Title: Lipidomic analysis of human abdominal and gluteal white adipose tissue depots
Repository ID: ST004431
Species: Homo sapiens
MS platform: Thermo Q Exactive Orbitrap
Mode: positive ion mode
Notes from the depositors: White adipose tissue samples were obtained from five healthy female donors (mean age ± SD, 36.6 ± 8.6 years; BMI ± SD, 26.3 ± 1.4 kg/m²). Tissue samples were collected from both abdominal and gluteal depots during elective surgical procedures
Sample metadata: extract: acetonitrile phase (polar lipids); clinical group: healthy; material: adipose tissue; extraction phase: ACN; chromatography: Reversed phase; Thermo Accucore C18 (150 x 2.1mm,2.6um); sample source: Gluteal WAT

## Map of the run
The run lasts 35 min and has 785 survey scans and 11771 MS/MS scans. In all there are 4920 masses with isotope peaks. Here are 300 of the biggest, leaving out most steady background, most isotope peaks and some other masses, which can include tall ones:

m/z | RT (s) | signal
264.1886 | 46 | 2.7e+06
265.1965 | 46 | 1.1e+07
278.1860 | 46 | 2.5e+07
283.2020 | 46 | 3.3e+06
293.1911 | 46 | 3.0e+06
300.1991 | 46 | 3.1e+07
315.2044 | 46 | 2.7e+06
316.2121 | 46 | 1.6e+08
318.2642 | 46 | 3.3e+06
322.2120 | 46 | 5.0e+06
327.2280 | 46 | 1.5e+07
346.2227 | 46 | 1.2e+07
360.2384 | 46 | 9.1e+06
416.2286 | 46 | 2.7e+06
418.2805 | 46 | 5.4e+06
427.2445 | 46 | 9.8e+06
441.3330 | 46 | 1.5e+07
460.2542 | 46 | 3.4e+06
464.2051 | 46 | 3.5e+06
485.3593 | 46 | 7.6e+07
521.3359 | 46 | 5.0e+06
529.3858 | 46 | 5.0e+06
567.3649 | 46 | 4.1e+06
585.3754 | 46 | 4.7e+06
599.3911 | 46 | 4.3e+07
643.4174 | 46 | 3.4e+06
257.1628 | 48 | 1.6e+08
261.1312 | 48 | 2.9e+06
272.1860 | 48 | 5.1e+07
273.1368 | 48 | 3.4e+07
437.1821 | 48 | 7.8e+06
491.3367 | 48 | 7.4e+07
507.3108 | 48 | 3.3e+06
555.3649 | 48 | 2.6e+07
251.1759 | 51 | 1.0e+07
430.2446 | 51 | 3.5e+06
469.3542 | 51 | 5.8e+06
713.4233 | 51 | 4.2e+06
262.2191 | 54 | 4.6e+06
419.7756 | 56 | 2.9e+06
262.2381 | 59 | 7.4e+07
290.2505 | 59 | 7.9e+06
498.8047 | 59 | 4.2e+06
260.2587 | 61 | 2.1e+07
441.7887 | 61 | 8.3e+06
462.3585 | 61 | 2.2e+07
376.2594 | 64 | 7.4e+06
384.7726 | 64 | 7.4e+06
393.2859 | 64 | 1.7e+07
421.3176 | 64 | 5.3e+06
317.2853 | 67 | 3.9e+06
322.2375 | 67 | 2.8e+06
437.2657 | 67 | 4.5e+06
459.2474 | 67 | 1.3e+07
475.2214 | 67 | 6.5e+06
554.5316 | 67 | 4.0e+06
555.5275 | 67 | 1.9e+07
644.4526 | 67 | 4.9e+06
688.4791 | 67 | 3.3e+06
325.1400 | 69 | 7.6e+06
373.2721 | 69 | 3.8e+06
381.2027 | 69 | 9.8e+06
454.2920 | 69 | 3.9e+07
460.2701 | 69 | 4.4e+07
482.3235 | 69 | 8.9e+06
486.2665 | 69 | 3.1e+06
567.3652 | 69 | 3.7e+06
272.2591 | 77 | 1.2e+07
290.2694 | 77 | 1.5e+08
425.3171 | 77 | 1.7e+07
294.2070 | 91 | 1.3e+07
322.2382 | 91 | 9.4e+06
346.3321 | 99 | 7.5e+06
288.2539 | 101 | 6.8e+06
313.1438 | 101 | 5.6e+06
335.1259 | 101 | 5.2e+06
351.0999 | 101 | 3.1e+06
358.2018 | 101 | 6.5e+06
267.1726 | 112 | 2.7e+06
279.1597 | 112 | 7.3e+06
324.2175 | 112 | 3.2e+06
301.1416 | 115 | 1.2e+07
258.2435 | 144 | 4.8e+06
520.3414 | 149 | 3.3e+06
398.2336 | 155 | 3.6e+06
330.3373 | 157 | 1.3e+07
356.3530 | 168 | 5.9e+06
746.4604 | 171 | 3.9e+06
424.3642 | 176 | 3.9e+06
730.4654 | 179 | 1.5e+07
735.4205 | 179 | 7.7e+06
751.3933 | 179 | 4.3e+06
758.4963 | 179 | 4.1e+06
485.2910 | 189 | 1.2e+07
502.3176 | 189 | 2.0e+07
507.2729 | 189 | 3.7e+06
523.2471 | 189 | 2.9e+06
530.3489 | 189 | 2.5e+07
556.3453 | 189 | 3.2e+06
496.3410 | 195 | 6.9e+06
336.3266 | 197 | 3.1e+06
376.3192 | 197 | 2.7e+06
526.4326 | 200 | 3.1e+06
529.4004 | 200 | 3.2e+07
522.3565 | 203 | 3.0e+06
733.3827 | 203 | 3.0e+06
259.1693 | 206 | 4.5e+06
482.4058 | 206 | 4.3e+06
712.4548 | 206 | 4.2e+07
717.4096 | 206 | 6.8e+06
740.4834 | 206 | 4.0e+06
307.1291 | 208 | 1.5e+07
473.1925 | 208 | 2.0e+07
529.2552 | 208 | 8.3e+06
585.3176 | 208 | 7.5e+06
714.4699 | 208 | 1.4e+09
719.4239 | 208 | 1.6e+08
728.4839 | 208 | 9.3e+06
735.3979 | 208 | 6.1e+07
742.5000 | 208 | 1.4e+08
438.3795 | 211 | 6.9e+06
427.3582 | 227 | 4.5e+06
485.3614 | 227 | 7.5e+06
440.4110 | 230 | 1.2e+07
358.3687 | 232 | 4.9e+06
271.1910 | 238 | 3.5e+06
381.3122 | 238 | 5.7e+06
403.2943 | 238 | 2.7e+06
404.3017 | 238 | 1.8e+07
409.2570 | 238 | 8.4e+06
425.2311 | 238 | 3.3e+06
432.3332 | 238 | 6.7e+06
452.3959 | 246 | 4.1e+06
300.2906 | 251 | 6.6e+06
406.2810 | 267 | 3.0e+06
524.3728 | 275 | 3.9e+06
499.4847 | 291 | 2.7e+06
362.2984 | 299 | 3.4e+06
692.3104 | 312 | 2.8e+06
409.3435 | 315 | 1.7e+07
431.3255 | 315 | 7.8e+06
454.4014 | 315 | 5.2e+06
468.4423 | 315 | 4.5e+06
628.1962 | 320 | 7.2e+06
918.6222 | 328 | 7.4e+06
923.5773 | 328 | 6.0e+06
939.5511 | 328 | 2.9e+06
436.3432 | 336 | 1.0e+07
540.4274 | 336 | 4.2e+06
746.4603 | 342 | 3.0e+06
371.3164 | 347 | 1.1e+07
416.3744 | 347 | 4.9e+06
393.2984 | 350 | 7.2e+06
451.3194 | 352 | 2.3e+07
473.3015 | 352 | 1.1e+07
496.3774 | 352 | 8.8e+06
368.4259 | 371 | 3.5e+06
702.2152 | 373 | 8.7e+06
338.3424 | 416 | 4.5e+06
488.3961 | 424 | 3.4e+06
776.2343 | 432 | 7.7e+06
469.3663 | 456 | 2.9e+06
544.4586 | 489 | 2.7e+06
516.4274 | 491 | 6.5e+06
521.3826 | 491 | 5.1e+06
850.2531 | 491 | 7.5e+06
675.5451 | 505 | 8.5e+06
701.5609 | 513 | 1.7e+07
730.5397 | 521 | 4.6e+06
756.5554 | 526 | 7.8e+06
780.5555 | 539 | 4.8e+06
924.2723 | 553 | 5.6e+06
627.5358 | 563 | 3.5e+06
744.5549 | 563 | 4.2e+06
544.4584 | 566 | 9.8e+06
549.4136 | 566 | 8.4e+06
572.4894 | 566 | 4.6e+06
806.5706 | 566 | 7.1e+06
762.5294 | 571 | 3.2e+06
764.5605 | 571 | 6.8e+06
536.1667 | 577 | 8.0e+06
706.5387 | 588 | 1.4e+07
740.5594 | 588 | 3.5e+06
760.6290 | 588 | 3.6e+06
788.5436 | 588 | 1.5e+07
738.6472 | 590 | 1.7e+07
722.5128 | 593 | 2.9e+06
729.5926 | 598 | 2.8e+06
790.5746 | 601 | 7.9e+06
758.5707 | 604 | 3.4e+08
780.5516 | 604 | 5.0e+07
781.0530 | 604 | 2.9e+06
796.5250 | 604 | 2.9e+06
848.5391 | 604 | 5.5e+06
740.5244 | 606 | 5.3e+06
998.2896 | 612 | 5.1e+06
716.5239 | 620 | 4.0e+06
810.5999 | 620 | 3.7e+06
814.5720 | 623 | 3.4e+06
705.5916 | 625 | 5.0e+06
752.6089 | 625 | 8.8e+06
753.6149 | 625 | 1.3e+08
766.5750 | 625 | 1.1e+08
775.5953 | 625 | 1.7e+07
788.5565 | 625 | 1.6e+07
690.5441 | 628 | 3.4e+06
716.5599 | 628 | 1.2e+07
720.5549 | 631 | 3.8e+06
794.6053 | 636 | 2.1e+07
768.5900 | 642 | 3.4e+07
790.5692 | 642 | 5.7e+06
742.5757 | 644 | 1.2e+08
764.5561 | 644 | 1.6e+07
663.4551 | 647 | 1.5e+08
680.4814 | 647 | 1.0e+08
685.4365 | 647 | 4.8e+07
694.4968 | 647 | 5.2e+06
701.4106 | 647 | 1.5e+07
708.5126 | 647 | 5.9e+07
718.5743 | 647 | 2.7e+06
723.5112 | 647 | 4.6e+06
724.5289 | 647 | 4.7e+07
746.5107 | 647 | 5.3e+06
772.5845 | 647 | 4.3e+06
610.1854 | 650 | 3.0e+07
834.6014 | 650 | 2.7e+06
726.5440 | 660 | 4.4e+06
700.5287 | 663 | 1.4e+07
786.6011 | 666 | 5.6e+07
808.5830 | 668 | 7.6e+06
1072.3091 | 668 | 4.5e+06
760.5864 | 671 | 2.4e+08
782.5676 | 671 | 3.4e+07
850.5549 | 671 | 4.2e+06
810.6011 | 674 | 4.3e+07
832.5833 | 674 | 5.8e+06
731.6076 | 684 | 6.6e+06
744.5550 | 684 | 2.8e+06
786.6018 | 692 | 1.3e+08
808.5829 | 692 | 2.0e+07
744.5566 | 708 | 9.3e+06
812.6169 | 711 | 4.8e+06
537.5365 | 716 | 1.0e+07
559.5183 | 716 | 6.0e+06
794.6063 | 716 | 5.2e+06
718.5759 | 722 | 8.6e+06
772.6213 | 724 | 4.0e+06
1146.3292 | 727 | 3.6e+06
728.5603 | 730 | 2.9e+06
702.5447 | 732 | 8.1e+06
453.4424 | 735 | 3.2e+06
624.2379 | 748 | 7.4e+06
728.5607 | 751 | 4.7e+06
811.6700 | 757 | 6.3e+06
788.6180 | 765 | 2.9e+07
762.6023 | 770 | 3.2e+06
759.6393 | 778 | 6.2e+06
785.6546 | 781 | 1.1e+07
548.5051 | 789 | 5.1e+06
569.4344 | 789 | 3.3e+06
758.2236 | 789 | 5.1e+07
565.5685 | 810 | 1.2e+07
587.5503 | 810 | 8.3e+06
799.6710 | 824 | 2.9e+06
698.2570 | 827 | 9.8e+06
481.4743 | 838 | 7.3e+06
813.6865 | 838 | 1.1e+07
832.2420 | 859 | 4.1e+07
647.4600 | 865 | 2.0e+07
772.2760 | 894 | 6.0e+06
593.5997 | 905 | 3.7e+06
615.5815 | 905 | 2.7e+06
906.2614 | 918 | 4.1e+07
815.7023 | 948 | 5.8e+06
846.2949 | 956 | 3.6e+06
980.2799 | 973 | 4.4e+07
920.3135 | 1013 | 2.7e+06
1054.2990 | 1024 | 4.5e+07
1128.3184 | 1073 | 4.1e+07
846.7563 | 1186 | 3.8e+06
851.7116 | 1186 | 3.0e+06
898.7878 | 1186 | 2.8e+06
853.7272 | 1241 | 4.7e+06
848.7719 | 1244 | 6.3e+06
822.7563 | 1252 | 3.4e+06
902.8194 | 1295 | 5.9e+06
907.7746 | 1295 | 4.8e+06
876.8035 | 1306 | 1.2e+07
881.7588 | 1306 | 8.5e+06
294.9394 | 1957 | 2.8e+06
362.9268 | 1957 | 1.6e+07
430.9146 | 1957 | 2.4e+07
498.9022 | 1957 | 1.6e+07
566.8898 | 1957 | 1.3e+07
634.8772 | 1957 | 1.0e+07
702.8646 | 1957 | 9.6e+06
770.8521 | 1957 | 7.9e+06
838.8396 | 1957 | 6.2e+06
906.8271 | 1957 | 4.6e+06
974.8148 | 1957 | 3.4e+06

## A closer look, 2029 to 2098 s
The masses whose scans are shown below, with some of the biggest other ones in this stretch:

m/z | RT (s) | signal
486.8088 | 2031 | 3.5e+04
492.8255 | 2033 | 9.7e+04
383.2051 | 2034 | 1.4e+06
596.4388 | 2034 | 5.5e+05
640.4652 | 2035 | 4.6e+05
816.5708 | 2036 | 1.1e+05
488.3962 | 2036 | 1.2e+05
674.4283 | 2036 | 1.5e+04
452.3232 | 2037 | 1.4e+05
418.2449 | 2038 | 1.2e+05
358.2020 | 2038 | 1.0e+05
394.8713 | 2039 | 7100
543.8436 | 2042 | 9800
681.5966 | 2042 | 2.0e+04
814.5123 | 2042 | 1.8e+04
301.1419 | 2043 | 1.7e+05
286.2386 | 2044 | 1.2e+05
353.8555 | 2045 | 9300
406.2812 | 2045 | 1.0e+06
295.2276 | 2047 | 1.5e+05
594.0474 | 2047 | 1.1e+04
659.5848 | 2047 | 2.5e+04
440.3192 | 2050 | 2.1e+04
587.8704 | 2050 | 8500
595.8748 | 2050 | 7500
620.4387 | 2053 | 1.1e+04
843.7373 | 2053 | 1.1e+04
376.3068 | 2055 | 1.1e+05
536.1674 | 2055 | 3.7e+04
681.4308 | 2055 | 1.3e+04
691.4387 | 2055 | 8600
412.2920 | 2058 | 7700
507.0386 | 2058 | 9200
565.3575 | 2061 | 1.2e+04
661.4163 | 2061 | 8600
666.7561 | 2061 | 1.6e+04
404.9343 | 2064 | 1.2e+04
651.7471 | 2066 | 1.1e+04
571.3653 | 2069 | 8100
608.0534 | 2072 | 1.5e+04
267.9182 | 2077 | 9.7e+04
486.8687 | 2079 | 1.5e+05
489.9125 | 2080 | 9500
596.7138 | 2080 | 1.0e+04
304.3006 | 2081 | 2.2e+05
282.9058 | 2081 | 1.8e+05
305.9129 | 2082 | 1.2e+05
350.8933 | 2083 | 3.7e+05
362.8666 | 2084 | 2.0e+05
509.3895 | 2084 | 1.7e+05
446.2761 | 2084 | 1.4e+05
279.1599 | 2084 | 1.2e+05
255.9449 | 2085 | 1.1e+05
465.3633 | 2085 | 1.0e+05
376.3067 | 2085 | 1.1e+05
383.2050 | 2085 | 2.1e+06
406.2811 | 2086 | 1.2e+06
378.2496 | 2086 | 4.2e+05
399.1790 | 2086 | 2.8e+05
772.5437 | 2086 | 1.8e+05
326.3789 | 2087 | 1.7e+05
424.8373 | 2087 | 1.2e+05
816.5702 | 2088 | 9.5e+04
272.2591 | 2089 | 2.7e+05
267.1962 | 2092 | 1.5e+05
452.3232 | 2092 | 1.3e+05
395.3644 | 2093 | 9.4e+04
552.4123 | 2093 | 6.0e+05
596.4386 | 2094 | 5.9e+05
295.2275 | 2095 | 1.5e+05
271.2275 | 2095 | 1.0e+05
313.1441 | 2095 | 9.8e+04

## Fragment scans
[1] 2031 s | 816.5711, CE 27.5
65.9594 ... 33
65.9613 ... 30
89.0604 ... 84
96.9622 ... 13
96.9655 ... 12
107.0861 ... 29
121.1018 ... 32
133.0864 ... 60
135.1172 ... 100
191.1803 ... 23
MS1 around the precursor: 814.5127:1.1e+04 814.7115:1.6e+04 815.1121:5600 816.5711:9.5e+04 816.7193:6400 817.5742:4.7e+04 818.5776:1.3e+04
Ion formula probably C40H82NO15+. This spectrum alone may not be enough to confirm it.
Candidates for C40H78O15 [M+NH4]+, with the chance of each:
  CCCCCCCC(=O)OCCOCCOCCOCCOCCOCCOCCOCCOCCOCCOCCOCCOC(=O)CCCCCCC, p=23%
  CCCCCCCCCC(=O)OCCOCCOCCOCCOCCOCCOCCOCCOCCOCCOCCOCCOC(=O)CCCCC, p=6%
  CCCCC(CC)C(=O)OCCOCCOCCOCCOCCOCCOCCOCCOCCOCCOCCOCCOC(=O)C(CC)CCCC, p=6%
  CCCCCCCC(=O)OCCOCCOCCOCCOCCOCCOCCOCCOCCOCCOCCOCCOC(=O)C(CC)CCCC, p=5%
  something else, p=60%
Assigned peaks:
  m/z 89.0604 C4H9O2+
  m/z 107.0861 C8H11+
  m/z 121.1018 C9H13+
  m/z 133.0864 C6H13O3+
  m/z 135.1172 C10H15+
  m/z 191.1803 C14H23+

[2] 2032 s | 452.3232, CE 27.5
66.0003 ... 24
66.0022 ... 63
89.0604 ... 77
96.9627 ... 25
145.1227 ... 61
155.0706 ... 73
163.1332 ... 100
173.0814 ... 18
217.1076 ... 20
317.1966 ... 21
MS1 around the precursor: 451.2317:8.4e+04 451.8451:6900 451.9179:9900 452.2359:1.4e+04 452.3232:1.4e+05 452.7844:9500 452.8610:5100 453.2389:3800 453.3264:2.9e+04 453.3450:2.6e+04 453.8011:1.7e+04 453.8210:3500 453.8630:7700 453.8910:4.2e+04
[M+NH4]+ of C22H42O8, probably Bis[2-(2-butoxyethoxy)ethyl] hexandioate, CCCCOCCOCCOC(=O)CCCCC(=O)OCCOCCOCCCC.
Candidates for C22H42O8 [M+NH4]+, with the chance of each:
  Bis[2-(2-butoxyethoxy)ethyl] hexandioate, CCCCOCCOCCOC(=O)CCCCC(=O)OCCOCCOCCCC, p=71%
  something else, p=29%
Assigned peaks:
  m/z 89.0604 C4H9O2+
  m/z 145.1227 C8H17O2+ (*CCOCCOCCCC)
  m/z 155.0706 C8H11O3+
  m/z 163.1332 C8H19O3+ (*OCCOCCOCCCC)
  m/z 173.0814 C8H13O4+
  m/z 217.1076 C10H17O5+

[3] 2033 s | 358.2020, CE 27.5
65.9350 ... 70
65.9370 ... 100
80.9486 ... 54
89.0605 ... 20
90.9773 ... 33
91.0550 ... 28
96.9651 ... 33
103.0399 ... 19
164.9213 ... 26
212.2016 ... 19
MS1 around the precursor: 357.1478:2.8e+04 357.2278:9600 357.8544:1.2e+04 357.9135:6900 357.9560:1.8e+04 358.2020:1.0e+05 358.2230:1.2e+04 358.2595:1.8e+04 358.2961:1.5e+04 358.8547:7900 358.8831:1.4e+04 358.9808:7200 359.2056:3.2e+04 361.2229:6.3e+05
Ion formula probably C21H28NO4+. A better scan would help confirm this. Some main peaks are unassigned, so the spectrum may be mixed. The spectrum may be mixed.

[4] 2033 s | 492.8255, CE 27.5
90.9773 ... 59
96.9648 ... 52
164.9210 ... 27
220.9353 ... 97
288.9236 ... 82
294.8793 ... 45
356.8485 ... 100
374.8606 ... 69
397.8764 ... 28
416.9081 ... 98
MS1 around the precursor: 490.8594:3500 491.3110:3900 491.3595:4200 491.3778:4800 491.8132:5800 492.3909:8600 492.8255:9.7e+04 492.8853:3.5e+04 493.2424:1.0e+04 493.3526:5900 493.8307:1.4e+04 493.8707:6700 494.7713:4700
Reads as inorganic or metal-containing ion.

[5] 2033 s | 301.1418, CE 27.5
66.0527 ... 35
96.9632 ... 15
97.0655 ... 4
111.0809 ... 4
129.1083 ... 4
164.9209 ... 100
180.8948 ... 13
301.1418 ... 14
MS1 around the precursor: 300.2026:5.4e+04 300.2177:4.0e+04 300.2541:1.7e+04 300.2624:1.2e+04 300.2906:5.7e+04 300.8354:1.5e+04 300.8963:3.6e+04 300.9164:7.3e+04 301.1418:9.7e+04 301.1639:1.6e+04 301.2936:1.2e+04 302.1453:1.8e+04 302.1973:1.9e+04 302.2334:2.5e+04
Ion formula probably C16H22NaO4+. Another ion of the same compound would help confirm this. Some main peaks are unassigned, so the spectrum may be mixed. The spectrum may be mixed.

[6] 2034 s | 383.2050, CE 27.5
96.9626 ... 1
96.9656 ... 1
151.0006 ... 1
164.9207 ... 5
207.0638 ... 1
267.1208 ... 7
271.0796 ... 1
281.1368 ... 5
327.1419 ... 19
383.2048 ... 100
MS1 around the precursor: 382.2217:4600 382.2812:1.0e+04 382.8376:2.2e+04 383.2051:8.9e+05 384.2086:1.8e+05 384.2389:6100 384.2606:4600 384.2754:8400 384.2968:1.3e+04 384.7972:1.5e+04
[M+Na]+ of C18H32O7, probably Tributyl citrate, CCCCOC(=O)CC(O)(CC(=O)OCCCC)C(=O)OCCCC. Likely class: Carboxylic acids and derivatives.
Candidates for C18H32O7 [M+Na]+, with the chance of each:
  Tributyl citrate, CCCCOC(=O)CC(O)(CC(=O)OCCCC)C(=O)OCCCC, p=85%
  tris(2-methylpropyl) 2-hydroxypropane-1,2,3-tricarboxylate, CC(C)COC(=O)CC(O)(CC(=O)OCC(C)C)C(=O)OCC(C)C, p=6%
  something else, p=9%
Assigned peaks:
  m/z 151.0006 C5H4NaO4+
  m/z 207.0638 C9H12NaO4+
  m/z 267.1208 C12H20NaO5+
  m/z 271.0796 C10H16NaO7+
  m/z 281.1368 C13H22NaO5+
  m/z 327.1419 C14H24NaO7+
  m/z 383.2048 C18H32NaO7+ precursor

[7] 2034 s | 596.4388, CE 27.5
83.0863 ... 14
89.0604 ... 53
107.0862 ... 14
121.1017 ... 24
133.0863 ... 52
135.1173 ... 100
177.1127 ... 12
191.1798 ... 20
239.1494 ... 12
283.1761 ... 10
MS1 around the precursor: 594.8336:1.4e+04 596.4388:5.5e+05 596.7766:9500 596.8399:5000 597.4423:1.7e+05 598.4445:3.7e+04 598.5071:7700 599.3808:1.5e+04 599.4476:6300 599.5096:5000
Ion formula probably C30H62NO10+.
Assigned peaks:
  m/z 83.0863 C6H11+
  m/z 89.0604 C4H9O2+
  m/z 107.0862 C8H11+
  m/z 121.1017 C9H13+
  m/z 133.0863 C6H13O3+
  m/z 135.1173 C10H15+
  m/z 177.1127 C8H17O4+
  m/z 191.1798 C14H23+
  m/z 239.1494 C10H23O6+
  m/z 283.1761 C12H27O7+

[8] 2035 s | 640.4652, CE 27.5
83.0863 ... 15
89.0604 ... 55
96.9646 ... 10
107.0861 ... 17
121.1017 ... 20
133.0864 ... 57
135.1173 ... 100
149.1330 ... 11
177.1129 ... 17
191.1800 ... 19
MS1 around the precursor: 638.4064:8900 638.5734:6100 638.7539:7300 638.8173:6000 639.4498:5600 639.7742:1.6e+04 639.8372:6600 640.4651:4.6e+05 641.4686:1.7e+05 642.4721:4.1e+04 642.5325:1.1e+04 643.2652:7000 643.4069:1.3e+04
Ion formula probably C32H66NO11+. This spectrum alone may not be enough to confirm it.
Assigned peaks:
  m/z 83.0863 C6H11+
  m/z 89.0604 C4H9O2+
  m/z 107.0861 C8H11+
  m/z 121.1017 C9H13+
  m/z 133.0864 C6H13O3+
  m/z 135.1173 C10H15+
  m/z 149.1330 C11H17+
  m/z 177.1129 C8H17O4+
  m/z 191.1800 C14H23+

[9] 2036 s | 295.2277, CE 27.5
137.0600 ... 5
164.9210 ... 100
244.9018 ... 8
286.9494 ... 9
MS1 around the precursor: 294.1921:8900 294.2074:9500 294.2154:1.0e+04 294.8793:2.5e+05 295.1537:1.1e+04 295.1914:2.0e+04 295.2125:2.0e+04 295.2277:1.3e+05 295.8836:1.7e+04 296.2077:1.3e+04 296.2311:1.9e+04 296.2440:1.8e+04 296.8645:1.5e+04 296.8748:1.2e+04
C18H31O3+; most likely C18H30O3 as [M+H]+. No structure assigned. Some main peaks are unassigned, so the spectrum may be mixed. The spectrum may be mixed.

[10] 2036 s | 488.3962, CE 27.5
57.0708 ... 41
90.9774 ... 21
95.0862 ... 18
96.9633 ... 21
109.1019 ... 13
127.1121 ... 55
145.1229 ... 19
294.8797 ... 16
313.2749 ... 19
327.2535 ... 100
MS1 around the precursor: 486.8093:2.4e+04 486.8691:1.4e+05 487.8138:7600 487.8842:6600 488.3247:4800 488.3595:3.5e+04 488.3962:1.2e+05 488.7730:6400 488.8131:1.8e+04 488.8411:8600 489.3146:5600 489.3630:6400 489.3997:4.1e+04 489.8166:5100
Ion formula probably C27H54NO6+.
Assigned peaks:
  m/z 57.0708 C4H9+
  m/z 95.0862 C7H11+
  m/z 109.1019 C8H13+
  m/z 127.1121 C8H15O+
  m/z 145.1229 C8H17O2+
  m/z 313.2749 C19H37O3+
  m/z 327.2535 C19H35O4+

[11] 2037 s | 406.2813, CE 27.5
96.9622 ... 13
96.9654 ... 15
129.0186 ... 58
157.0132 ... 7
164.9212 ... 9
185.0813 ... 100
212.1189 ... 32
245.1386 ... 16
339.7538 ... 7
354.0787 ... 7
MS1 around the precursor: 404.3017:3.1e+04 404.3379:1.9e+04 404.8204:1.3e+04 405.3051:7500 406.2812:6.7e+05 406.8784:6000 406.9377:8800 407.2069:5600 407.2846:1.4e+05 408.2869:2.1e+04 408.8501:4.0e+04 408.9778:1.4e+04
C20H40NO7+; most likely C20H36O7 as [M+NH4]+. No structure assigned. A better scan would help confirm this.
Candidates for C20H36O7 [M+NH4]+, with the chance of each:
  CCCCCCOC(=O)C(O)(CC(=O)OCCCC)CC(=O)OCCCC, p=16%
  CCCCCCOC(=O)CC(O)(CC(=O)OCCCC)C(=O)OCCCC (in silico), p=9%
  something else, p=75%
Assigned peaks:
  m/z 129.0186 C5H5O4+
  m/z 157.0132 C6H5O5+
  m/z 185.0813 C9H13O4+
  m/z 245.1386 C12H21O5+

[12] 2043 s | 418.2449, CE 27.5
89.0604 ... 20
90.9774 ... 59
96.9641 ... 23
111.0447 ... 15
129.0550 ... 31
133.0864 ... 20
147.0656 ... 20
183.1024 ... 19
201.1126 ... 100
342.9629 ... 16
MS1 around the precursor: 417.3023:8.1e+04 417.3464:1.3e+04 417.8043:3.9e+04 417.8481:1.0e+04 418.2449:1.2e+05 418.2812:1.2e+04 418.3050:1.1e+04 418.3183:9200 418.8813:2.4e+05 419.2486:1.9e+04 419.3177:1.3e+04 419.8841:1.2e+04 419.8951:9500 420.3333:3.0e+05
Composition C20H36NO8+; not identified further.
Assigned peaks:
  m/z 89.0604 C4H9O2+
  m/z 111.0447 C6H7O2+
  m/z 129.0550 C6H9O3+
  m/z 133.0864 C6H13O3+
  m/z 147.0656 C6H11O4+
  m/z 183.1024 C10H15O3+
  m/z 201.1126 C10H17O4+

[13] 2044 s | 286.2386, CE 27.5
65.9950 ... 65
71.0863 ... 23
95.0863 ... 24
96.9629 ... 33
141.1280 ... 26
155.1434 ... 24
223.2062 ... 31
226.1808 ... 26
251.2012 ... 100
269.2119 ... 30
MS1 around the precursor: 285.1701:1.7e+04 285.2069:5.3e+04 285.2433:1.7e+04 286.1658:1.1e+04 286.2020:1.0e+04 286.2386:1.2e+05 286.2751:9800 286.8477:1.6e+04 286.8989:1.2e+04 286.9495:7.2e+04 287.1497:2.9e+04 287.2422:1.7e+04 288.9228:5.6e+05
Composition C16H32NO3+; not identified further.
Assigned peaks:
  m/z 71.0863 C5H11+
  m/z 95.0863 C7H11+
  m/z 141.1280 C9H17O+
  m/z 155.1434 C10H19O+
  m/z 223.2062 C15H27O+
  m/z 226.1808 C13H24NO2+
  m/z 251.2012 C16H27O2+
  m/z 269.2119 C16H29O3+

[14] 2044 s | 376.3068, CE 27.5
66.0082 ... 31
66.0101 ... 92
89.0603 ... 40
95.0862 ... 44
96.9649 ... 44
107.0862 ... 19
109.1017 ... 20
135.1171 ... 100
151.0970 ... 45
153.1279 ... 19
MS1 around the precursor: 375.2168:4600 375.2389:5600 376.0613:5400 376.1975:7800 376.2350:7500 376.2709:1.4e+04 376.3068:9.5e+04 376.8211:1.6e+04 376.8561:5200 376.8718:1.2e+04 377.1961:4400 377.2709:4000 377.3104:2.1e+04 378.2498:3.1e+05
Composition C20H42NO5+; not identified further.
Assigned peaks:
  m/z 66.0101 C4H2O+•
  m/z 95.0862 C7H11+
  m/z 107.0862 C8H11+
  m/z 109.1017 C8H13+
  m/z 135.1171 C10H15+
  m/z 151.0970 C6H15O4+
  m/z 153.1279 C10H17O+

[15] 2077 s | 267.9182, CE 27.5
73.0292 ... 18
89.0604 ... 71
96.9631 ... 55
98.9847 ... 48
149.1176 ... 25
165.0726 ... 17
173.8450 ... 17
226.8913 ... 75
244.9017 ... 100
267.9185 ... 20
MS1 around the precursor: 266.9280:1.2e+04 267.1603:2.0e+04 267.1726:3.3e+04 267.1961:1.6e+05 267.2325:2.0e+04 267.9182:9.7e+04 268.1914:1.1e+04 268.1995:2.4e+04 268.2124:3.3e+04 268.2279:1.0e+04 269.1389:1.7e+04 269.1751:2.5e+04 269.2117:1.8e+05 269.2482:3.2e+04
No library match. No formula scored well. The spectrum may be mixed.

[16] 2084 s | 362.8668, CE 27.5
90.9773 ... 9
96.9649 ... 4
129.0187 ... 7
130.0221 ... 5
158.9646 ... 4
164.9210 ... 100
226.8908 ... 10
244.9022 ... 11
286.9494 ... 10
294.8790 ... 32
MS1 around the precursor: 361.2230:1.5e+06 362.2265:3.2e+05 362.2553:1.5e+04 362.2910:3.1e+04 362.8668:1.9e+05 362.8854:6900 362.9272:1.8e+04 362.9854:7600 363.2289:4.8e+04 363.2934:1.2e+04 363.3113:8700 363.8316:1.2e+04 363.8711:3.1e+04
Reads as inorganic or metal-containing ion.

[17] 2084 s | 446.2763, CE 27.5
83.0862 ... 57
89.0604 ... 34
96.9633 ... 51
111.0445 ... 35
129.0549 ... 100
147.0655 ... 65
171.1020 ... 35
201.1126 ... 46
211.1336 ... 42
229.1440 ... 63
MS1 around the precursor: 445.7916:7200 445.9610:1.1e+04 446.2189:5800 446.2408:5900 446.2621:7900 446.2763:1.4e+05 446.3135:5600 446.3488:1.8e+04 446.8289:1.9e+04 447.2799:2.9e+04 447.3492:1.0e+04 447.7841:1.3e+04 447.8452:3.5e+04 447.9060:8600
C22H40NO8+; most likely C22H36O8 as [M+NH4]+. No structure assigned.
Candidates for C22H36O8 [M+NH4]+, with the chance of each:
  O=C1CCCCC(=O)OCCCCOC(=O)CCCCC(=O)OCCCCCCO1 (in silico), p=10%
  CC1(C)COC(=O)CCCCC(=O)OCC(C)(C)COC(=O)CCCCC(=O)OC1, p=6%
  something else, p=84%
Assigned peaks:
  m/z 83.0862 C6H11+
  m/z 89.0604 C4H9O2+
  m/z 111.0445 C6H7O2+
  m/z 129.0549 C6H9O3+
  m/z 147.0655 C6H11O4+
  m/z 171.1020 C9H15O3+
  m/z 201.1126 C10H17O4+
  m/z 211.1336 C12H19O3+
  m/z 229.1440 C12H21O4+

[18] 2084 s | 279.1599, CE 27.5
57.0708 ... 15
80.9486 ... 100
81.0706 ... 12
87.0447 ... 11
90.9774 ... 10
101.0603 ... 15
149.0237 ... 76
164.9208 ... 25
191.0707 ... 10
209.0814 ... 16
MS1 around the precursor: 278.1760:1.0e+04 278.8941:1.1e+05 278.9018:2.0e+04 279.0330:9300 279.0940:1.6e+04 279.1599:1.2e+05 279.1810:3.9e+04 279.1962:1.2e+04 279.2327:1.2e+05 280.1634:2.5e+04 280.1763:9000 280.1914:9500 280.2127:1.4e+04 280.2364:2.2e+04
C16H23O4+; most likely C16H22O4 as [M+H]+. No structure assigned. Likely class: Benzene and substituted derivatives. The spectrum may be mixed.
Candidates for C16H22O4 [M+H]+, with the chance of each:
  Dibutyl phthalate, CCCCOC(=O)c1ccccc1C(=O)OCCCC, p=13%
  Diisobutyl phthalate, CC(C)COC(=O)c1ccccc1C(=O)OCC(C)C, p=5%
  O=C1CCC2(CC1)OOC1(O2)C2CC3CC(C2)CC1C3, p=4%
  MEHP, CCCCC(CC)COC(=O)c1ccccc1C(=O)O, p=3%
  something else, p=75%
Assigned peaks:
  m/z 57.0708 C4H9+
  m/z 81.0706 C6H9+
  m/z 87.0447 C4H7O2+
  m/z 101.0603 C5H9O2+
  m/z 149.0237 C8H5O3+
  m/z 191.0707 C11H11O3+
  m/z 209.0814 C11H13O4+

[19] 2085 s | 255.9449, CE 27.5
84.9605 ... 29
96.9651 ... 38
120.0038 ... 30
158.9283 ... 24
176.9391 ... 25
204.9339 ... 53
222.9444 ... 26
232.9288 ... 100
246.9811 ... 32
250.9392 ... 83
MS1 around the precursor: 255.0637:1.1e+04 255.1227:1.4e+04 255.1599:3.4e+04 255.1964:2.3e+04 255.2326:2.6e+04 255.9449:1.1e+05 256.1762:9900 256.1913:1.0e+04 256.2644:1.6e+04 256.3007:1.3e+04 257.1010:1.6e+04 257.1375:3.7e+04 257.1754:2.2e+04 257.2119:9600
Reads as inorganic or metal-containing ion.

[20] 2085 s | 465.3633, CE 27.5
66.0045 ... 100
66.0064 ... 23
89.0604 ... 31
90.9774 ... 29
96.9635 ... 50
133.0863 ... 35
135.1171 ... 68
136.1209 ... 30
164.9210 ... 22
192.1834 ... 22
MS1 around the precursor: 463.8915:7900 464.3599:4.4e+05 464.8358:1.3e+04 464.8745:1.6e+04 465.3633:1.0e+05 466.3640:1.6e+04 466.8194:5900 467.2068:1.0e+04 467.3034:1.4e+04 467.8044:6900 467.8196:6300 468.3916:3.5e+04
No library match. No formula scored well. Low-mass fragments fit 135.1171 C10H15+, 133.0863 C6H13O3+, 89.0604 C4H9O2+. Commonly read as 133.0863 (polyethylene glycol unit), 89.0604 (polyethylene glycol unit), though other structures fit.

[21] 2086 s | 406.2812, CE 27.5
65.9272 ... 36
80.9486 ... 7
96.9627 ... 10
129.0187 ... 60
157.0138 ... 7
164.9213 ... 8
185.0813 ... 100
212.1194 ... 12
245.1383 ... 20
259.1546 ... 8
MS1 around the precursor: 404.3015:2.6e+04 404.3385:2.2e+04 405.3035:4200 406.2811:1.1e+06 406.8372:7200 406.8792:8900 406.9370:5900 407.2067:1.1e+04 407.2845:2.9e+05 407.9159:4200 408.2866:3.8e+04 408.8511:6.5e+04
Tentatively CCCCCCOC(=O)C(O)(CC(=O)OCCCC)CC(=O)OCCCC or a related isomer (C20H36O7, [M+NH4]+). Likely class: Carboxylic acids and derivatives.
Candidates for C20H36O7 [M+NH4]+, with the chance of each:
  CCCCCCOC(=O)C(O)(CC(=O)OCCCC)CC(=O)OCCCC, p=23%
  CCCCCCOC(=O)CC(O)(CC(=O)OCCCC)C(=O)OCCCC (in silico), p=7%
  something else, p=70%
Assigned peaks:
  m/z 129.0187 C5H5O4+
  m/z 157.0138 C6H5O5+
  m/z 185.0813 C9H13O4+
  m/z 212.1194 C15H16O+•
  m/z 245.1383 C12H21O5+
  m/z 259.1546 C13H23O5+

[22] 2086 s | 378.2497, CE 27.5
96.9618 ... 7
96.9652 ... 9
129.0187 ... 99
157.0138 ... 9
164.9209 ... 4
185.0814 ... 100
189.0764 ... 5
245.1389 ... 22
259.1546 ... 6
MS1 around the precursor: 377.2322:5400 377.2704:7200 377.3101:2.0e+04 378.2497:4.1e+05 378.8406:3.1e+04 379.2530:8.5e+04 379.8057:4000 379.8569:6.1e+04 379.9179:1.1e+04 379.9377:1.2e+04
[M+NH4]+ of C18H32O7, probably Tributyl citrate, CCCCOC(=O)CC(O)(CC(=O)OCCCC)C(=O)OCCCC. Likely class: Carboxylic acids and derivatives.
Candidates for C18H32O7 [M+NH4]+, with the chance of each:
  Tributyl citrate, CCCCOC(=O)CC(O)(CC(=O)OCCCC)C(=O)OCCCC, p=72%
  tris(2-methylpropyl) 2-hydroxypropane-1,2,3-tricarboxylate, CC(C)COC(=O)CC(O)(CC(=O)OCC(C)C)C(=O)OCC(C)C, p=5%
  dibutyl 2-(1-butylperoxyethenyl)-2-hydroxybutanedioate, C=C(OOCCCC)C(O)(CC(=O)OCCCC)C(=O)OCCCC, p=3%
  something else, p=20%
Assigned peaks:
  m/z 129.0187 C5H5O4+
  m/z 157.0138 C6H5O5+
  m/z 185.0814 C9H13O4+
  m/z 189.0764 C8H13O5+
  m/z 245.1389 C12H21O5+ (*C(O)(CC(=O)OCCCC)C(=O)OCCCC)
  m/z 259.1546 C13H23O5+

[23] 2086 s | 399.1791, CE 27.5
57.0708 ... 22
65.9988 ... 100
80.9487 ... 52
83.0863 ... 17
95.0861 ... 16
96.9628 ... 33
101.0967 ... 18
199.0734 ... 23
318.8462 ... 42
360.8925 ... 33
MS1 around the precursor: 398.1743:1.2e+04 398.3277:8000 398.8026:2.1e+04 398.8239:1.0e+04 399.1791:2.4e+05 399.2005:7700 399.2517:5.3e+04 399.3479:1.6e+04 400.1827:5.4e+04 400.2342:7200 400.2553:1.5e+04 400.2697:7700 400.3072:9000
Composition C18H32KO7+; not identified further. Another ion of the same compound would help confirm this. Some main peaks are unassigned, so the spectrum may be mixed.

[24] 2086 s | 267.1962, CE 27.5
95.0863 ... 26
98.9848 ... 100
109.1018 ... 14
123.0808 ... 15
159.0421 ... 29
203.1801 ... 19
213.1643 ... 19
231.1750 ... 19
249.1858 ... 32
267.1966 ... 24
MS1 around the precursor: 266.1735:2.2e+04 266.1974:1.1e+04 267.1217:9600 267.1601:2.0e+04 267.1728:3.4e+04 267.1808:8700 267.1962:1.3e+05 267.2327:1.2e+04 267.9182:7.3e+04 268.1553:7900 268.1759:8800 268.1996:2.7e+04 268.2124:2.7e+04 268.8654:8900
Composition C16H27O3+; not identified further.
Assigned peaks:
  m/z 95.0863 C7H11+
  m/z 109.1018 C8H13+
  m/z 123.0808 C8H11O+
  m/z 203.1801 C15H23+
  m/z 213.1643 C16H21+
  m/z 231.1750 C16H23O+
  m/z 249.1858 C16H25O2+
  m/z 267.1966 C16H27O3+ precursor

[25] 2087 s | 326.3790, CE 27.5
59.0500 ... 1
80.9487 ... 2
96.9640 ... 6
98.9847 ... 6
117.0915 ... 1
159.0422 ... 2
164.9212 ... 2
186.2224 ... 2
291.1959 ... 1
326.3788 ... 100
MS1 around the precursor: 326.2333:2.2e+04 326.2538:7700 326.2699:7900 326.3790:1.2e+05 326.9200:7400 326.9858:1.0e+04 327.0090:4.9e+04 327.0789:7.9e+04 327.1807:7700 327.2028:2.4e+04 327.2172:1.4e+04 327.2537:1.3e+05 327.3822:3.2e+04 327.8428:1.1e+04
Ion formula probably C22H48N+.

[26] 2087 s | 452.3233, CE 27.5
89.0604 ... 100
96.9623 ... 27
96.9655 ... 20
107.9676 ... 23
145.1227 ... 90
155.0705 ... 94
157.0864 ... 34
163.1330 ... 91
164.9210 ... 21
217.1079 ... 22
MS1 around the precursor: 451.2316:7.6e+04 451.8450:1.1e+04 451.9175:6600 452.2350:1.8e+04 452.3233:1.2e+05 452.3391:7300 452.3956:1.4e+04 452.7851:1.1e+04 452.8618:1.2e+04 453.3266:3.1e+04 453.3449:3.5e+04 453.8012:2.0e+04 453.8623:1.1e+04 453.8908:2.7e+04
[M+NH4]+ of C22H42O8; best candidate, uncertain: Bis[2-(2-butoxyethoxy)ethyl] hexandioate, CCCCOCCOCCOC(=O)CCCCC(=O)OCCOCCOCCCC.
Candidates for C22H42O8 [M+NH4]+, with the chance of each:
  Bis[2-(2-butoxyethoxy)ethyl] hexandioate, CCCCOCCOCCOC(=O)CCCCC(=O)OCCOCCOCCCC, p=69%
  something else, p=31%
Assigned peaks:
  m/z 89.0604 C4H9O2+
  m/z 145.1227 C8H17O2+
  m/z 155.0705 C8H11O3+
  m/z 157.0864 C8H13O3+
  m/z 163.1330 C8H19O3+
  m/z 217.1079 C10H17O5+

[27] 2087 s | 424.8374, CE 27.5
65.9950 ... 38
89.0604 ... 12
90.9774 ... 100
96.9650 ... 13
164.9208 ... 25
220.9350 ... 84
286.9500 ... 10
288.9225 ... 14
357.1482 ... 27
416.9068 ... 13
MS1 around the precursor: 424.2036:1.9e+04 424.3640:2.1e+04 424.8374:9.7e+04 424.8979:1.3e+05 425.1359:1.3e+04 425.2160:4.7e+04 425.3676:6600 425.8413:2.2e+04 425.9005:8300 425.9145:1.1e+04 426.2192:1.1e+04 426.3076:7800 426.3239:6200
Reads as inorganic or metal-containing ion. The spectrum may be mixed.

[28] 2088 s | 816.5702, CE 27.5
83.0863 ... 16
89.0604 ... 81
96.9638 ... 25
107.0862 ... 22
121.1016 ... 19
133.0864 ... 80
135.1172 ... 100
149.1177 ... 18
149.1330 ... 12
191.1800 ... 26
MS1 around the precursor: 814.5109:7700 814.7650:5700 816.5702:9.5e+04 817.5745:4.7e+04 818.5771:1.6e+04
Ion formula probably C40H82NO15+. This spectrum alone may not be enough to confirm it.
Candidates for C40H78O15 [M+NH4]+, with the chance of each:
  CCCCCCCC(=O)OCCOCCOCCOCCOCCOCCOCCOCCOCCOCCOCCOCCOC(=O)CCCCCCC, p=31%
  CCCCCCCCCC(=O)OCCOCCOCCOCCOCCOCCOCCOCCOCCOCCOCCOCCOC(=O)CCCCC, p=8%
  CCCCC(CC)C(=O)OCCOCCOCCOCCOCCOCCOCCOCCOCCOCCOCCOCCOC(=O)C(CC)CCCC, p=8%
  CCCCCCCC(=O)OCCOCCOCCOCCOCCOCCOCCOCCOCCOCCOCCOCCOC(=O)C(CC)CCCC, p=6%
  something else, p=47%
Assigned peaks:
  m/z 83.0863 C6H11+
  m/z 89.0604 C4H9O2+
  m/z 107.0862 C8H11+
  m/z 121.1016 C9H13+
  m/z 133.0864 C6H13O3+
  m/z 135.1172 C10H15+
  m/z 149.1177 C7H17O3+
  m/z 149.1330 C11H17+
  m/z 191.1800 C14H23+

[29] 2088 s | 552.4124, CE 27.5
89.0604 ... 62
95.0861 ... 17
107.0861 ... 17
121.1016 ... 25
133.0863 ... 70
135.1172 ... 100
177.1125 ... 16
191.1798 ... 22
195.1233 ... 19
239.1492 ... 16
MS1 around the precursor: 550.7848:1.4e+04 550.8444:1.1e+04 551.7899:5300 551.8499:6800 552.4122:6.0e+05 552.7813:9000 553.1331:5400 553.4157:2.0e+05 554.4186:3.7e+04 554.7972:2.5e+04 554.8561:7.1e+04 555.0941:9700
Ion formula probably C28H58NO9+.
Assigned peaks:
  m/z 89.0604 C4H9O2+
  m/z 95.0861 C7H11+
  m/z 107.0861 C8H11+
  m/z 121.1016 C9H13+
  m/z 133.0863 C6H13O3+
  m/z 135.1172 C10H15+
  m/z 177.1125 C8H17O4+
  m/z 191.1798 C14H23+
  m/z 195.1233 C8H19O5+
  m/z 239.1492 C10H23O6+

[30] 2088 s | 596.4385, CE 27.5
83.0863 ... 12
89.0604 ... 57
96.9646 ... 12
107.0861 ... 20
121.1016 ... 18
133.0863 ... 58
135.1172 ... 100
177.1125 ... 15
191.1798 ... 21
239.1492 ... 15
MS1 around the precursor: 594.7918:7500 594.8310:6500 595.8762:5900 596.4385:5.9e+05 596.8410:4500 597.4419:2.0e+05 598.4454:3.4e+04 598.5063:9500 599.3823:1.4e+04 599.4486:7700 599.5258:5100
Ion formula probably C30H62NO10+.
Assigned peaks:
  m/z 83.0863 C6H11+
  m/z 89.0604 C4H9O2+
  m/z 107.0861 C8H11+
  m/z 121.1016 C9H13+
  m/z 133.0863 C6H13O3+
  m/z 135.1172 C10H15+
  m/z 177.1125 C8H17O4+
  m/z 191.1798 C14H23+
  m/z 239.1492 C10H23O6+

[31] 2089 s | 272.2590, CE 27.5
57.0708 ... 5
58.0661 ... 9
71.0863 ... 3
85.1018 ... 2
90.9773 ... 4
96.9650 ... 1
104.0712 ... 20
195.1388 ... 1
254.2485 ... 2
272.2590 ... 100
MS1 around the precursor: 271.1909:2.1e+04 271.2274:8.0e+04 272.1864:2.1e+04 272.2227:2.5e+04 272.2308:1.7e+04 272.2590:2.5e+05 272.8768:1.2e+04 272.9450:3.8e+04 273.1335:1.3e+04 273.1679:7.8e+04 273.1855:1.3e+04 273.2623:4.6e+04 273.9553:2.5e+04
[M+H]+ of C16H33NO2; probably 2-(Dodecyldimethylammonio)acetate, CCCCCCCCCCCC[N+](C)(C)CC(=O)[O-] or a near isomer.
Assigned peaks:
  m/z 57.0708 C4H9+
  m/z 58.0661 C3H8N+
  m/z 71.0863 C5H11+
  m/z 85.1018 C6H13+
  m/z 104.0712 C4H10NO2+
  m/z 254.2485 C16H32NO+
  m/z 272.2590 C16H34NO2+ precursor

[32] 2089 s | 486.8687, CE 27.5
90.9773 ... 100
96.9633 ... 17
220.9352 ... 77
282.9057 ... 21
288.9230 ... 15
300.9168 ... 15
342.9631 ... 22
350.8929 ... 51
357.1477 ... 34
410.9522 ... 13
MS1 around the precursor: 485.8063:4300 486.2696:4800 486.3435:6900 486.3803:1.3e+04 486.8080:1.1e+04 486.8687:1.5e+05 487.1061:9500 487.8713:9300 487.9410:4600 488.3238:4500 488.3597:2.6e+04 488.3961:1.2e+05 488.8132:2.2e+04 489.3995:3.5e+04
Reads as inorganic or metal-containing ion.

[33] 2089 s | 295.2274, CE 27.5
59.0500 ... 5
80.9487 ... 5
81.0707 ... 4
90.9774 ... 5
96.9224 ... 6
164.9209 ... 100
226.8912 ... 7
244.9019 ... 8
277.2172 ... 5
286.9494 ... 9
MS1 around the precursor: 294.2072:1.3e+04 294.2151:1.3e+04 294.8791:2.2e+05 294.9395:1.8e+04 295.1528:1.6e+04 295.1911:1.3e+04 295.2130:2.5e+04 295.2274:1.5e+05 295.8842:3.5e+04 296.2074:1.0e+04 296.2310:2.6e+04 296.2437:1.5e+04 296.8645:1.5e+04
Ion formula probably C18H31O3+. Some main peaks are unassigned, so the spectrum may be mixed. The spectrum may be mixed.

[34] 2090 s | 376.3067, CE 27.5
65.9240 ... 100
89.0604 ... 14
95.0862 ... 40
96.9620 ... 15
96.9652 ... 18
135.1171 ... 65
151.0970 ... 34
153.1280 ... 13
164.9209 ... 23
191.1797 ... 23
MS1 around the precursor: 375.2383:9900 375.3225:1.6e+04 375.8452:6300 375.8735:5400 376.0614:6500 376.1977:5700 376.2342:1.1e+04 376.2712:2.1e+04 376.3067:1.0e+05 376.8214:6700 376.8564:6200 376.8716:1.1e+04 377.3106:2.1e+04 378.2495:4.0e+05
C20H42NO5+; most likely C20H38O5 as [M+NH4]+. No structure assigned. A better scan would help confirm this.
Assigned peaks:
  m/z 95.0862 C7H11+
  m/z 135.1171 C10H15+
  m/z 151.0970 C6H15O4+
  m/z 153.1280 C10H17O+
  m/z 191.1797 C14H23+

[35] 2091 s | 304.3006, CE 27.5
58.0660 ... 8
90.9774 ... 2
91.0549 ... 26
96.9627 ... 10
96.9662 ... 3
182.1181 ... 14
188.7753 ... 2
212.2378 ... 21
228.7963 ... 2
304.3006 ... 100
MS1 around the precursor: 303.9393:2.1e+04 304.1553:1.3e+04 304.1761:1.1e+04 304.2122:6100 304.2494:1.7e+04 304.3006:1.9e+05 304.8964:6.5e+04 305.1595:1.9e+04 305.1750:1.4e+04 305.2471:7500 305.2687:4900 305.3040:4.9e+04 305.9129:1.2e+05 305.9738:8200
Tentatively Benzododecinium, CCCCCCCCCCCC[N+](C)(C)Cc1ccccc1 or a related isomer (C21H38N, [M]+). This spectrum alone may not be enough to confirm it.
Assigned peaks:
  m/z 58.0660 C3H8N+
  m/z 91.0549 C7H7+
  m/z 212.2378 C14H30N+
  m/z 304.3006 C21H38N+ precursor

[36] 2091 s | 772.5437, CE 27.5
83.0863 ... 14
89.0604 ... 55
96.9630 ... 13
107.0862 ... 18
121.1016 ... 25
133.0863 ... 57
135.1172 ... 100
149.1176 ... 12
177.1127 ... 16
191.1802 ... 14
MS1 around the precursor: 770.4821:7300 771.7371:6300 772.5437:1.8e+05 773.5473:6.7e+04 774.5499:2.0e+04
Ion formula probably C38H78NO14+. This spectrum alone may not be enough to confirm it.
Assigned peaks:
  m/z 83.0863 C6H11+
  m/z 89.0604 C4H9O2+
  m/z 107.0862 C8H11+
  m/z 121.1016 C9H13+
  m/z 133.0863 C6H13O3+
  m/z 135.1172 C10H15+
  m/z 149.1176 C7H17O3+
  m/z 177.1127 C8H17O4+
  m/z 191.1802 C14H23+

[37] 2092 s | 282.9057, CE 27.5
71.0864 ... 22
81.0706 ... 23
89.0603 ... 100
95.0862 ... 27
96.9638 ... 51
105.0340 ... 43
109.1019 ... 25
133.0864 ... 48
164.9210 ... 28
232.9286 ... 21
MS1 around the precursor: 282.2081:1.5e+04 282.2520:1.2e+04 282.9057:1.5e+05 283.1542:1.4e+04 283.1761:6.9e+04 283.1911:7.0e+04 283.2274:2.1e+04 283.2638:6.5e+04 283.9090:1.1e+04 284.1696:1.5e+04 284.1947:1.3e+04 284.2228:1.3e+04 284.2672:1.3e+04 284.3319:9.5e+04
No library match. No formula scored well. Low-mass fragments fit 81.0706 C6H9+. The spectrum may be mixed.

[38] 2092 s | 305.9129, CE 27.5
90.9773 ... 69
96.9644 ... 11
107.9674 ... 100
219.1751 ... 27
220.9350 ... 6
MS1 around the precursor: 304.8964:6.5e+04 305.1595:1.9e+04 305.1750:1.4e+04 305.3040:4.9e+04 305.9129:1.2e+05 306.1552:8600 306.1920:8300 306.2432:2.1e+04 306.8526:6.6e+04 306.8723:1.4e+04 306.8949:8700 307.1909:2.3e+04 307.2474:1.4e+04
Reads as inorganic or metal-containing ion.

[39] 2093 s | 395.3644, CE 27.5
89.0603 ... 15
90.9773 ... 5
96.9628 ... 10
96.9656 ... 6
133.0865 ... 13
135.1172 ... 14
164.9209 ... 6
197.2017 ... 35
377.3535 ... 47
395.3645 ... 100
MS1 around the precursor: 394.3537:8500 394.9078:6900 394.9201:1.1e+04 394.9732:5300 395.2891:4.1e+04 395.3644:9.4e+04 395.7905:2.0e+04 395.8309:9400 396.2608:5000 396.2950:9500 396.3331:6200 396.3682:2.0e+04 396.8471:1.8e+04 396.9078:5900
Ion formula probably C24H47N2O2+. The spectrum may be mixed.
Assigned peaks:
  m/z 135.1172 C10H15+
  m/z 197.2017 C12H25N2+
  m/z 377.3535 C24H45N2O+
  m/z 395.3645 C24H47N2O2+ precursor

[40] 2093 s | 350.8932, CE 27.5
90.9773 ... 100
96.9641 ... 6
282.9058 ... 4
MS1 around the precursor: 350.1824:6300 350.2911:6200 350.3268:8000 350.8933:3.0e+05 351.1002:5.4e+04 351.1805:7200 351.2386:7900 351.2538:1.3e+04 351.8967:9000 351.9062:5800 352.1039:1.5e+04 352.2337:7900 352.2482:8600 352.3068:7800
Reads as inorganic or metal-containing ion.

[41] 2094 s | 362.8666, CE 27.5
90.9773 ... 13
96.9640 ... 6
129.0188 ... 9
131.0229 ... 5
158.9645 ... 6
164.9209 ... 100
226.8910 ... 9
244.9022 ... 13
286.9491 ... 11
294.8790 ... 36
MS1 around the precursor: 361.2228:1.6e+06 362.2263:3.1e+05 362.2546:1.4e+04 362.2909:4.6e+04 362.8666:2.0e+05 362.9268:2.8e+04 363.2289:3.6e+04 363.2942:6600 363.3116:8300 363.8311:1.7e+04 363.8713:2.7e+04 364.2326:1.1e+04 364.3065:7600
Reads as inorganic or metal-containing ion.

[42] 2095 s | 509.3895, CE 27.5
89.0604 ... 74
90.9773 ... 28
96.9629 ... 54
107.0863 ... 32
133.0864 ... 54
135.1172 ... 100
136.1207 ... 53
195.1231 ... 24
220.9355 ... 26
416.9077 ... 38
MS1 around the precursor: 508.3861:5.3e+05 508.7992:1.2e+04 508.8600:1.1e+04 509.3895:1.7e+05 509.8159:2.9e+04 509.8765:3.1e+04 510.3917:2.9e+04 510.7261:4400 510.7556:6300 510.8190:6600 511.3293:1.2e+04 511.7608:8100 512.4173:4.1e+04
Ion formula probably C26H54NO8+. The selected precursor is its M+1 isotope peak.

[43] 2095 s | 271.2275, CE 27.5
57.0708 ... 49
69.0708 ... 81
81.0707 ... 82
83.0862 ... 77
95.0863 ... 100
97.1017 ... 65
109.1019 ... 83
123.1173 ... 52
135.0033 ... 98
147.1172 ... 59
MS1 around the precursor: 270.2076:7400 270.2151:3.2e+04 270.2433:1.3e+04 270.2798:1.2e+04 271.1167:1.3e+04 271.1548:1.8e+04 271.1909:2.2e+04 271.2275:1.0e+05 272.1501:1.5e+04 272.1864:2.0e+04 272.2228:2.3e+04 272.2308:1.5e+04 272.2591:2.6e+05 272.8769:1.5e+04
Ion formula probably C16H31O3+.
Assigned peaks:
  m/z 57.0708 C4H9+
  m/z 69.0708 C5H9+
  m/z 81.0707 C6H9+
  m/z 83.0862 C6H11+
  m/z 95.0863 C7H11+
  m/z 97.1017 C7H13+
  m/z 109.1019 C8H13+
  m/z 123.1173 C9H15+
  m/z 147.1172 C11H15+

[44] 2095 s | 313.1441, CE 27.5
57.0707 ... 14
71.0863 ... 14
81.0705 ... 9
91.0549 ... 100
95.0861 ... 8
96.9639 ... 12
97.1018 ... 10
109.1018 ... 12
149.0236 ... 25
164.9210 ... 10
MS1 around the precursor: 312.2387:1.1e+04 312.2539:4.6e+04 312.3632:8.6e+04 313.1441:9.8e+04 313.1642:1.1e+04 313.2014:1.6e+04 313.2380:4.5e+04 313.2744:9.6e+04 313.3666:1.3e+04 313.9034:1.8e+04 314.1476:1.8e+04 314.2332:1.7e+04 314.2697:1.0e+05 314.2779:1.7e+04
[M+H]+ of C19H20O4; probably Benzyl butyl phthalate, CCCCOC(=O)c1ccccc1C(=O)OCc1ccccc1 or a near isomer. Likely class: Benzene and substituted derivatives. The spectrum may be mixed.
Candidates for C19H20O4 [M+H]+, with the chance of each:
  Benzyl butyl phthalate, CCCCOC(=O)c1ccccc1C(=O)OCc1ccccc1, p=17%
  something else, p=83%
Assigned peaks:
  m/z 57.0707 C4H9+
  m/z 71.0863 C5H11+
  m/z 81.0705 C6H9+
  m/z 91.0549 C7H7+
  m/z 95.0861 C7H11+
  m/z 97.1018 C7H13+
  m/z 109.1018 C8H13+
  m/z 149.0236 C8H5O3+

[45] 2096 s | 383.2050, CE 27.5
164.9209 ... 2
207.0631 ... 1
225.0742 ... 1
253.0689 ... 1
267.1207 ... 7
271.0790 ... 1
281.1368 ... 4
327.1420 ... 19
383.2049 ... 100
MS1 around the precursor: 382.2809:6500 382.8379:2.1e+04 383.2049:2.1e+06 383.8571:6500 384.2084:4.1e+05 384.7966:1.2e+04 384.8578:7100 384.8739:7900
[M+Na]+ of C18H32O7, probably Tributyl citrate, CCCCOC(=O)CC(O)(CC(=O)OCCCC)C(=O)OCCCC. Likely class: Carboxylic acids and derivatives.
Candidates for C18H32O7 [M+Na]+, with the chance of each:
  Tributyl citrate, CCCCOC(=O)CC(O)(CC(=O)OCCCC)C(=O)OCCCC, p=88%
  tris(2-methylpropyl) 2-hydroxypropane-1,2,3-tricarboxylate, CC(C)COC(=O)CC(O)(CC(=O)OCC(C)C)C(=O)OCC(C)C, p=6%
  something else, p=6%
Assigned peaks:
  m/z 207.0631 C9H12NaO4+
  m/z 225.0742 C9H14NaO5+
  m/z 253.0689 C10H14NaO6+
  m/z 267.1207 C12H20NaO5+
  m/z 271.0790 C10H16NaO7+
  m/z 281.1368 C13H22NaO5+
  m/z 327.1420 C14H24NaO7+
  m/z 383.2049 C18H32NaO7+ precursor

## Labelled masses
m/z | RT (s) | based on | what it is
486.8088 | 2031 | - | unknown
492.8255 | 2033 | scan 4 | probably an inorganic or metal-containing ion
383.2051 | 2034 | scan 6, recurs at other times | likely Tributyl citrate, C18H32O7 [M+Na]+, usually a lab contaminant (perhaps background, or a peak's tail)
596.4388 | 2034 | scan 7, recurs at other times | tentatively C30H62NO10+ (perhaps background, or a peak's tail)
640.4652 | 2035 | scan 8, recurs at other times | tentatively C32H66NO11+ (perhaps background, or a peak's tail)
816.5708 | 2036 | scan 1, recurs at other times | tentatively C40H82NO15+ (perhaps background, or a peak's tail)
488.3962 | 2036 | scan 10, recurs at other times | tentatively C27H54NO6+ (perhaps background, or a peak's tail)
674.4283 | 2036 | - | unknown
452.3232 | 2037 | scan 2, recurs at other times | likely Bis[2-(2-butoxyethoxy)ethyl] hexandioate, C22H42O8 [M+NH4]+, usually a lab contaminant (perhaps background, or a peak's tail)
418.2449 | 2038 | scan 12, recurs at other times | C20H36NO8+ (perhaps background, or a peak's tail)
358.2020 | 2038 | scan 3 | tentatively C21H28NO4+ (the spectrum may be mixed)
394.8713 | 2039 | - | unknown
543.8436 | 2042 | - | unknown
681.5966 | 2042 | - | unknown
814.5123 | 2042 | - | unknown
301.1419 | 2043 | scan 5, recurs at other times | tentatively C16H22NaO4+ (the spectrum may be mixed) (perhaps background, or a peak's tail)
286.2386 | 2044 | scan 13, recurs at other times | C16H32NO3+ (perhaps background, or a peak's tail)
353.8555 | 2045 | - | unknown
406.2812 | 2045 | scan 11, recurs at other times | probably C20H36O7 [M+NH4]+ (perhaps background, or a peak's tail)
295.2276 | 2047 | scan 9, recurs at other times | probably C18H30O3 [M+H]+ (the spectrum may be mixed) (perhaps background, or a peak's tail)
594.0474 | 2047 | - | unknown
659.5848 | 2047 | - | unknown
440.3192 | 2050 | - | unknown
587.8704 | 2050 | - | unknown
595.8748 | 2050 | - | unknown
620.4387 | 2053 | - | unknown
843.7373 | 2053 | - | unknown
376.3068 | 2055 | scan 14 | C20H42NO5+
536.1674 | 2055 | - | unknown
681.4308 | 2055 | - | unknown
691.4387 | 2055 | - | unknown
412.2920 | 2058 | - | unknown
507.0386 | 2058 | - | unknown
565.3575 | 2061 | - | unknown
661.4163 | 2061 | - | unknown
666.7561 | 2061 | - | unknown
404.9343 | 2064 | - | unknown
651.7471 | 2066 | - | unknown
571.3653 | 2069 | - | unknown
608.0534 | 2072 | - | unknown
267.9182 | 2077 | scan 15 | unknown
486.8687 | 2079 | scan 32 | probably an inorganic or metal-containing ion
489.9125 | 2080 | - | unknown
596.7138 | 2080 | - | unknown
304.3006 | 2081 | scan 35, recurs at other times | tentatively Benzododecinium or an isomer, C21H38N [M]+, usually a lab contaminant (perhaps background, or a peak's tail)
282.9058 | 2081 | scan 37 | unknown
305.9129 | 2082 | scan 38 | probably an inorganic or metal-containing ion
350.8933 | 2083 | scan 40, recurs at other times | probably an inorganic or metal-containing ion (perhaps background, or a peak's tail)
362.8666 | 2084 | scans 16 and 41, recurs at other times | probably an inorganic or metal-containing ion (perhaps background, or a peak's tail)
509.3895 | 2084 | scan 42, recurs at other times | perhaps an isotope peak of C26H54NO8+ (perhaps background, or a peak's tail)
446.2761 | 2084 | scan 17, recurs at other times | probably C22H36O8 [M+NH4]+ (perhaps background, or a peak's tail)
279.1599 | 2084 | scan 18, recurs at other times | probably C16H22O4 [M+H]+ (the spectrum may be mixed) (perhaps background, or a peak's tail)
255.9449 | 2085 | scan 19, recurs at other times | probably an inorganic or metal-containing ion (perhaps background, or a peak's tail)
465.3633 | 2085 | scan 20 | unknown
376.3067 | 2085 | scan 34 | probably C20H38O5 [M+NH4]+
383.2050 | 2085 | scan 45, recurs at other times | likely Tributyl citrate, C18H32O7 [M+Na]+, usually a lab contaminant (perhaps background, or a peak's tail)
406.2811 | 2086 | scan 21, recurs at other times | tentatively CCCCCCOC(=O)C(O)(CC(=O)OCCCC)CC(=O)OCCCC or an isomer, C20H36O7 [M+NH4]+, usually a lab contaminant (perhaps background, or a peak's tail)
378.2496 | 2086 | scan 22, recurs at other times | likely Tributyl citrate, C18H32O7 [M+NH4]+, usually a lab contaminant (perhaps background, or a peak's tail)
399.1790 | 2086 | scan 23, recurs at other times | probably C18H32KO7+ (the spectrum may be mixed) (perhaps background, or a peak's tail)
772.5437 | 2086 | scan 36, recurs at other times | tentatively C38H78NO14+ (perhaps background, or a peak's tail)
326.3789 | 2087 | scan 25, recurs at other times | tentatively C22H48N+ (perhaps background, or a peak's tail)
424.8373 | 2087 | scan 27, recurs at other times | probably an inorganic or metal-containing ion (perhaps background, or a peak's tail)
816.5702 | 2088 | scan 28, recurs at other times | tentatively C40H82NO15+ (perhaps background, or a peak's tail)
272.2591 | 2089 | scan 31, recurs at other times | likely 2-(Dodecyldimethylammonio)acetate or an isomer, C16H33NO2 [M+H]+, usually a lab contaminant (perhaps background, or a peak's tail)
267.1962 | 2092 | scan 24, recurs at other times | C16H27O3+ (perhaps background, or a peak's tail)
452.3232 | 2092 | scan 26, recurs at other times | tentatively Bis[2-(2-butoxyethoxy)ethyl] hexandioate, C22H42O8 [M+NH4]+, usually a lab contaminant (perhaps background, or a peak's tail)
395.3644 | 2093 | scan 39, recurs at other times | tentatively C24H47N2O2+ (the spectrum may be mixed) (perhaps background, or a peak's tail)
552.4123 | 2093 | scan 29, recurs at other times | tentatively C28H58NO9+ (perhaps background, or a peak's tail)
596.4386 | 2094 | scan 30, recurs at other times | tentatively C30H62NO10+ (perhaps background, or a peak's tail)
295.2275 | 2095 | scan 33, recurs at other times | tentatively C18H31O3+ (the spectrum may be mixed) (perhaps background, or a peak's tail)
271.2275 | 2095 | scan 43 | tentatively C16H31O3+
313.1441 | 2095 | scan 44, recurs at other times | likely Benzyl butyl phthalate or an isomer, C19H20O4 [M+H]+ (the spectrum may be mixed), usually a lab contaminant (perhaps background, or a peak's tail)